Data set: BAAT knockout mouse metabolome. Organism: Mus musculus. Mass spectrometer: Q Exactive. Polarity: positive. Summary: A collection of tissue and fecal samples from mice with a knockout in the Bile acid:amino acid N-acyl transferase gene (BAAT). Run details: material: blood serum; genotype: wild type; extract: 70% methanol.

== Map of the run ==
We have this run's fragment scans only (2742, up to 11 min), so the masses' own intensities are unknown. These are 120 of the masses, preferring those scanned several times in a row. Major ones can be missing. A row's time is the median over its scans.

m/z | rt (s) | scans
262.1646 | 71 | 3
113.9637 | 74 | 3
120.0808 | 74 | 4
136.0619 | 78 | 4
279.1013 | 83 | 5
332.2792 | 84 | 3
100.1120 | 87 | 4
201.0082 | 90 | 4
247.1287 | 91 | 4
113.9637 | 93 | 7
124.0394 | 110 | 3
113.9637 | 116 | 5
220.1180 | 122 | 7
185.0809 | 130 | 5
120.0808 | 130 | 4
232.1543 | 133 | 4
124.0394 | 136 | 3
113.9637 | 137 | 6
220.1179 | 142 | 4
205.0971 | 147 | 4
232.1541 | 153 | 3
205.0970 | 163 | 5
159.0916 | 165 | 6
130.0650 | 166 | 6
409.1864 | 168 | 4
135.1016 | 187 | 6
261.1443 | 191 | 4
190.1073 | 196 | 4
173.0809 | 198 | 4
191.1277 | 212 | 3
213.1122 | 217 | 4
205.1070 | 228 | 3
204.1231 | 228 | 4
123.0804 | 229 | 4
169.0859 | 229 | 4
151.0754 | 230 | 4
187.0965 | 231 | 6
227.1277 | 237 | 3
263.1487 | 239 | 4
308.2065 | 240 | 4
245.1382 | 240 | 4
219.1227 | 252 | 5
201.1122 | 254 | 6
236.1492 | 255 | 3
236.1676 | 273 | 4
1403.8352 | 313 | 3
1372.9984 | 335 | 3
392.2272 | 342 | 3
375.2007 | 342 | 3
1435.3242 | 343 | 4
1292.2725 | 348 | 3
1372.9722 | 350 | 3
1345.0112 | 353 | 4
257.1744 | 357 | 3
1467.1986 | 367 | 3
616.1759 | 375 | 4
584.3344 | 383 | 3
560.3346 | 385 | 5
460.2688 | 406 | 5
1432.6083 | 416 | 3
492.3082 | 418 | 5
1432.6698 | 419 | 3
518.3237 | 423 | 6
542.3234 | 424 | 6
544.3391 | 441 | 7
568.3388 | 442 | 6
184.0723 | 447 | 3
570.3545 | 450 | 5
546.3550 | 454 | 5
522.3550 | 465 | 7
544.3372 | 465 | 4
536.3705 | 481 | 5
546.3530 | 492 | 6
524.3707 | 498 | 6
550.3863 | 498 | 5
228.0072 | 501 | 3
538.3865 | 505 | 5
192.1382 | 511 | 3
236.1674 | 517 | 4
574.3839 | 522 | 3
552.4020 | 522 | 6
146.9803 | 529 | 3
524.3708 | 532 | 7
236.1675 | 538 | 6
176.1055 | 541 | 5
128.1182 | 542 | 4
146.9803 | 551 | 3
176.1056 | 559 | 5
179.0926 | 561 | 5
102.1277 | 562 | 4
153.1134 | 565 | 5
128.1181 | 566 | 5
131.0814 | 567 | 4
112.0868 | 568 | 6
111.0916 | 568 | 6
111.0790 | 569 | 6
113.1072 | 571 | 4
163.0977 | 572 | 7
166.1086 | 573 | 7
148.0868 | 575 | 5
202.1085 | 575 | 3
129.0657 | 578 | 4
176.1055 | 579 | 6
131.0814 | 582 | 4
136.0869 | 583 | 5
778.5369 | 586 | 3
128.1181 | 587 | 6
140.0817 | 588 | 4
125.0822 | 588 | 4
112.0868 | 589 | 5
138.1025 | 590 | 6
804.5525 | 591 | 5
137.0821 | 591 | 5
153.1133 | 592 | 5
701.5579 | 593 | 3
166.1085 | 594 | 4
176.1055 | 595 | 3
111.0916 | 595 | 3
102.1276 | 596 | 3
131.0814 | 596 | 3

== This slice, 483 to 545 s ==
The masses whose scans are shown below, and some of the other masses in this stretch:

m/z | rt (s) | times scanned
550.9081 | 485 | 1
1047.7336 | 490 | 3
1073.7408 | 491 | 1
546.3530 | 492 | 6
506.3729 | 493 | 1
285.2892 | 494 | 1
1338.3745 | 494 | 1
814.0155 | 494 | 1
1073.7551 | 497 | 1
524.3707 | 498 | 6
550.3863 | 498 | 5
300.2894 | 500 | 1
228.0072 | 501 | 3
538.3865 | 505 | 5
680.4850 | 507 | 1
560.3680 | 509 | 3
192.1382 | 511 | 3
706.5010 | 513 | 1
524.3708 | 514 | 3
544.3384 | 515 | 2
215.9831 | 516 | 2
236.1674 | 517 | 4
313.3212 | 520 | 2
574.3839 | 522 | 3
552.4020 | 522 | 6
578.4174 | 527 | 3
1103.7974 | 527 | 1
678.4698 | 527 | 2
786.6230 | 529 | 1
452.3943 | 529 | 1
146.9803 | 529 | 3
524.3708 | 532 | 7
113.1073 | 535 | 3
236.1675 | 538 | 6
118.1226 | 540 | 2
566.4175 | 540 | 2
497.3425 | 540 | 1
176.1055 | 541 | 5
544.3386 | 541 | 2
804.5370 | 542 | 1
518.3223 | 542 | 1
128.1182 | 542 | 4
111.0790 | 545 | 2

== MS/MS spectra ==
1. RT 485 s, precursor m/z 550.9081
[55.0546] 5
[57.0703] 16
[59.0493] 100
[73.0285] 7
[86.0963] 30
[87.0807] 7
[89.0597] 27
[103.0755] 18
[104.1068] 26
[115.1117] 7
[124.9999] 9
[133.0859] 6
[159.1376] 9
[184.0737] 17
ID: By mass alone: 159.1376 C9H19O2+, 133.0859 C6H13O3+, 115.1117 C7H15O+, 104.1068 C5H14NO+, 103.0755 C5H11O2+, 89.0597 C4H9O2+, 87.0807 C5H11O+, 86.0963 C5H12N+, 73.0285 C3H5O2+, 59.0493 C3H7O+, 57.0703 C4H9+, 55.0546 C4H7+.

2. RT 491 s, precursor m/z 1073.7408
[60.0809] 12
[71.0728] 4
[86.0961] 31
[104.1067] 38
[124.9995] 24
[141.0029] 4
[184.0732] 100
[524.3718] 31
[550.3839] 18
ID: By mass alone: 104.1067 C5H14NO+, 86.0961 C5H12N+, 60.0809 C3H10N+.

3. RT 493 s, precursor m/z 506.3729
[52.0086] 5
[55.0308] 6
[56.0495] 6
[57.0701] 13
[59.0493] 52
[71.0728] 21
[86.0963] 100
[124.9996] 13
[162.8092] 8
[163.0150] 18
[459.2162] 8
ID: By mass alone: 86.0963 C5H12N+, 59.0493 C3H7O+, 57.0701 C4H9+, 56.0495 C3H6N+.

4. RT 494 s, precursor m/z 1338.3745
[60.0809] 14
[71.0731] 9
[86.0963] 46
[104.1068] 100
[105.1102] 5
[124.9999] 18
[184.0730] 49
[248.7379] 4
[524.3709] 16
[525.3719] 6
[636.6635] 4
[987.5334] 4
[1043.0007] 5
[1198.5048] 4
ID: By mass alone: 104.1068 C5H14NO+, 86.0963 C5H12N+, 60.0809 C3H10N+.

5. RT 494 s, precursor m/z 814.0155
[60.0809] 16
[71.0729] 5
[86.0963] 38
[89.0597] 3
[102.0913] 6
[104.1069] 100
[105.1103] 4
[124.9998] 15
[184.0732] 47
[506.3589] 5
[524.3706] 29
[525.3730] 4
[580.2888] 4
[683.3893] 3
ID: By mass alone: 104.1069 C5H14NO+, 102.0913 C5H12NO+, 86.0963 C5H12N+, 60.0809 C3H10N+.

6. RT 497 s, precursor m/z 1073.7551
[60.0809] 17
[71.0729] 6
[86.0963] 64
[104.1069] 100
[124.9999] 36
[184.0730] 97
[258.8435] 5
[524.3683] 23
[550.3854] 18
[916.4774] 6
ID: By mass alone: 104.1069 C5H14NO+, 86.0963 C5H12N+, 60.0809 C3H10N+.

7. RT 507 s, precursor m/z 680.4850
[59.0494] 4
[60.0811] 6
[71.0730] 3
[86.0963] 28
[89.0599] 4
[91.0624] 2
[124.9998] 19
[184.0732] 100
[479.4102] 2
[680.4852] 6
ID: Ion formula probably C35H71NO9P+. Class: Glycerophospholipids.
Peak assignments:
  m/z 680.4852 C35H71NO9P+ precursor
  m/z 184.0732 C5H15NO4P+
  m/z 124.9998 C2H6O4P+
  m/z 86.0963 C5H12N+
  m/z 60.0811 C3H10N+
  m/z 59.0494 C3H7O+

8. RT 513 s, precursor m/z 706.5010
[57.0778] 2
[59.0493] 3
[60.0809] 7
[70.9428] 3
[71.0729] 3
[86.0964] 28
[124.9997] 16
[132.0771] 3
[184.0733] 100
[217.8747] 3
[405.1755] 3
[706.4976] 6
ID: Formula candidates: C37H73NO9P+, score 0.74. Top candidate: [M+H]+ of C37H72NO9P. If C37H73NO9P+: fragments: 184.0733 C5H15NO4P+, 124.9997 C2H6O4P+, 86.0964 C5H12N+, 60.0809 C3H10N+.

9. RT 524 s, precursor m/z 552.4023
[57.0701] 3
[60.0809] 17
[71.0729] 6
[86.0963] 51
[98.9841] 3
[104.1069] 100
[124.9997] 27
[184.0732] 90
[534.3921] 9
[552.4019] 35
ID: Fragments are those of a lysophosphatidylcholine. Mass fits LPC 20:0, C28H58NO7P, as [M+H]+.
Peak assignments:
  m/z 552.4019 C28H59NO7P+ precursor
  m/z 534.3921 C28H57NO6P+ loss of H2O
  m/z 184.0732 C5H15NO4P+
  m/z 124.9997 C2H6O4P+
  m/z 104.1069 C5H14NO+
  m/z 86.0963 C5H12N+
  m/z 60.0809 C3H10N+

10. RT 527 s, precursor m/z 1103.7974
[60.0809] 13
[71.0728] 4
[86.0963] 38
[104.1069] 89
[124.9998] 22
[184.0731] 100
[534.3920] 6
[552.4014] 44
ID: Elutes with scan 9, and the two masses fit one molecule, C28H58NO7P, as [M+H]+ there and [2M+H]+ here. The ion is then C56H117N2O14P2+.
Peak assignments:
  m/z 184.0731 C5H15NO4P+
  m/z 124.9998 C2H6O4P+
  m/z 104.1069 C5H14NO+
  m/z 86.0963 C5H12N+
  m/z 60.0809 C3H10N+

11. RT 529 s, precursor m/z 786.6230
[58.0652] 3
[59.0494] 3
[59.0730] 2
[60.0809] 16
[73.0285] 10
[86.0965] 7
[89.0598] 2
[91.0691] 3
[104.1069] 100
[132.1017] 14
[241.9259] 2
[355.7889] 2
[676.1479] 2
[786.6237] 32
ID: By mass alone: 132.1017 C6H14NO2+, 104.1069 C5H14NO+, 86.0965 C5H12N+, 73.0285 C3H5O2+, 60.0809 C3H10N+.

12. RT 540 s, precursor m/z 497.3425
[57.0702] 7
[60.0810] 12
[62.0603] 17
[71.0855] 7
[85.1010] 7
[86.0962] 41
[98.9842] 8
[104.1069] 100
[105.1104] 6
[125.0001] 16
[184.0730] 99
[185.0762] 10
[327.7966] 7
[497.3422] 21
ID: Ion formula C24H51NO7P+; adduct and structure open. Class: Glycerophospholipids. The selected precursor is its M+1 isotope peak.

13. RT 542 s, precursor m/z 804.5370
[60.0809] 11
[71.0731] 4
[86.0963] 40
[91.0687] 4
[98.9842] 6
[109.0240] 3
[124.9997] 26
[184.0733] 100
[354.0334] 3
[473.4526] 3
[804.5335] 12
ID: By mass alone: 86.0963 C5H12N+, 60.0809 C3H10N+.

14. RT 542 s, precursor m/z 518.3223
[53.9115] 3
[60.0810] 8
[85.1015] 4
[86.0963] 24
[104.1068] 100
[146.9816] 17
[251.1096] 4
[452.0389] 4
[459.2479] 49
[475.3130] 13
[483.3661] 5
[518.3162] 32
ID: Probably LPC 16:0, C24H50NO7P, as [M+Na]+.
Peak assignments:
  m/z 518.3162 C24H50NNaO7P+ precursor
  m/z 459.2479 C21H41NaO7P+ loss of C3H9N
  m/z 146.9816 C2H5NaO4P+
  m/z 104.1068 C5H14NO+
  m/z 86.0963 C5H12N+
  m/z 85.1015 C6H13+
  m/z 60.0810 C3H10N+

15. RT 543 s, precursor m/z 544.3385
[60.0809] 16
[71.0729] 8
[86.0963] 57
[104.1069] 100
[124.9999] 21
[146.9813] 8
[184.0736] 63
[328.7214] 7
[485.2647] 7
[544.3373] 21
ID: Tentatively the lipid LPC 20:4 (C28H50NO7P, [M+H]+).
Peak assignments:
  m/z 544.3373 C28H51NO7P+ precursor
  m/z 485.2647 C25H42O7P+ loss of C3H9N
  m/z 184.0736 C5H15NO4P+
  m/z 124.9999 C2H6O4P+
  m/z 104.1069 C5H14NO+
  m/z 86.0963 C5H12N+
  m/z 60.0809 C3H10N+

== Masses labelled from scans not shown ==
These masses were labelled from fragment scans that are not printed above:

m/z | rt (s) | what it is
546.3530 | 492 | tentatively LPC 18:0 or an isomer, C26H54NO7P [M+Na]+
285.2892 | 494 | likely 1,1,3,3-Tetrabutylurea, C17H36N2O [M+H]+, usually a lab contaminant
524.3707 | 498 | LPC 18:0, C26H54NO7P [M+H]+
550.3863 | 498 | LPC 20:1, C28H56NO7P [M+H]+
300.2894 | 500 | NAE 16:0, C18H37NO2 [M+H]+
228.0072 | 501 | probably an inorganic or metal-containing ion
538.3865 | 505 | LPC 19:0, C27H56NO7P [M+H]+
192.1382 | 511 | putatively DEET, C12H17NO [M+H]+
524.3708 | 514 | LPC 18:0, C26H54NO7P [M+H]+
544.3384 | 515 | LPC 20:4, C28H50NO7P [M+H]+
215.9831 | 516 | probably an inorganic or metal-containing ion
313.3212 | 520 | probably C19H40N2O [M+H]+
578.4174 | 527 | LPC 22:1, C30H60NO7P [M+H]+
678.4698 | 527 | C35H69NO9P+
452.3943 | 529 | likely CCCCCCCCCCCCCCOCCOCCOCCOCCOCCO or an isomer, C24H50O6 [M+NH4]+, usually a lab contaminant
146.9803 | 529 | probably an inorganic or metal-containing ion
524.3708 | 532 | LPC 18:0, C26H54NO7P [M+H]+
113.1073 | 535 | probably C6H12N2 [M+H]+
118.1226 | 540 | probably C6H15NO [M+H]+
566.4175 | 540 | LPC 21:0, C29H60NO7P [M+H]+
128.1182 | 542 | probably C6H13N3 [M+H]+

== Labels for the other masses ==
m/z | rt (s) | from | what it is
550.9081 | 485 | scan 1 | unlabelled
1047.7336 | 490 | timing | probably [2M+H]+ of the molecule that gives 546.3530 (tentatively LPC 18:0 or an isomer)
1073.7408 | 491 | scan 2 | unlabelled
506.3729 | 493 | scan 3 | unlabelled
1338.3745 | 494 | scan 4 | unlabelled
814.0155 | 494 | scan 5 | unlabelled
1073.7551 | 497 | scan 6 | unlabelled
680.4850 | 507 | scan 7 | tentatively C35H71NO9P+
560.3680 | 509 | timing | probably [M+Na]+ of the molecule that gives 538.3865 (LPC 19:0)
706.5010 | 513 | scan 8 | unlabelled
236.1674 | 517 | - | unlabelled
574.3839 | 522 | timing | probably [M+Na]+ of the molecule that gives 552.4020 (LPC 20:0)
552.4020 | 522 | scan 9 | LPC 20:0, C28H58NO7P [M+H]+
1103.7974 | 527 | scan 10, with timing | probably [2M+H]+ of the molecule that gives 552.4020 (LPC 20:0)
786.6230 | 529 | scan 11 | unlabelled
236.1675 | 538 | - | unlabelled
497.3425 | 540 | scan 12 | perhaps an isotope peak of C24H51NO7P+
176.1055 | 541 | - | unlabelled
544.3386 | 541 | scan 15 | tentatively LPC 20:4, C28H50NO7P [M+H]+
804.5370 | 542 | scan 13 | unlabelled
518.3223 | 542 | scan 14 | likely LPC 16:0, C24H50NO7P [M+Na]+
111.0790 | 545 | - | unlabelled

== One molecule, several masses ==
- At 492 s, 2 masses probably come from one molecule, tentatively LPC 18:0 or an isomer (C26H54NO7P): 546.3530 [M+Na]+ and 1047.7336 [2M+H]+.
- At 505 s, 2 masses probably come from one molecule, LPC 19:0 (C27H56NO7P): 538.3865 [M+H]+ and 560.3680 [M+Na]+.
- At 522 s, 3 masses probably come from one molecule, LPC 20:0 (C28H58NO7P): 552.4020 [M+H]+, 574.3839 [M+Na]+ and 1103.7974 [2M+H]+.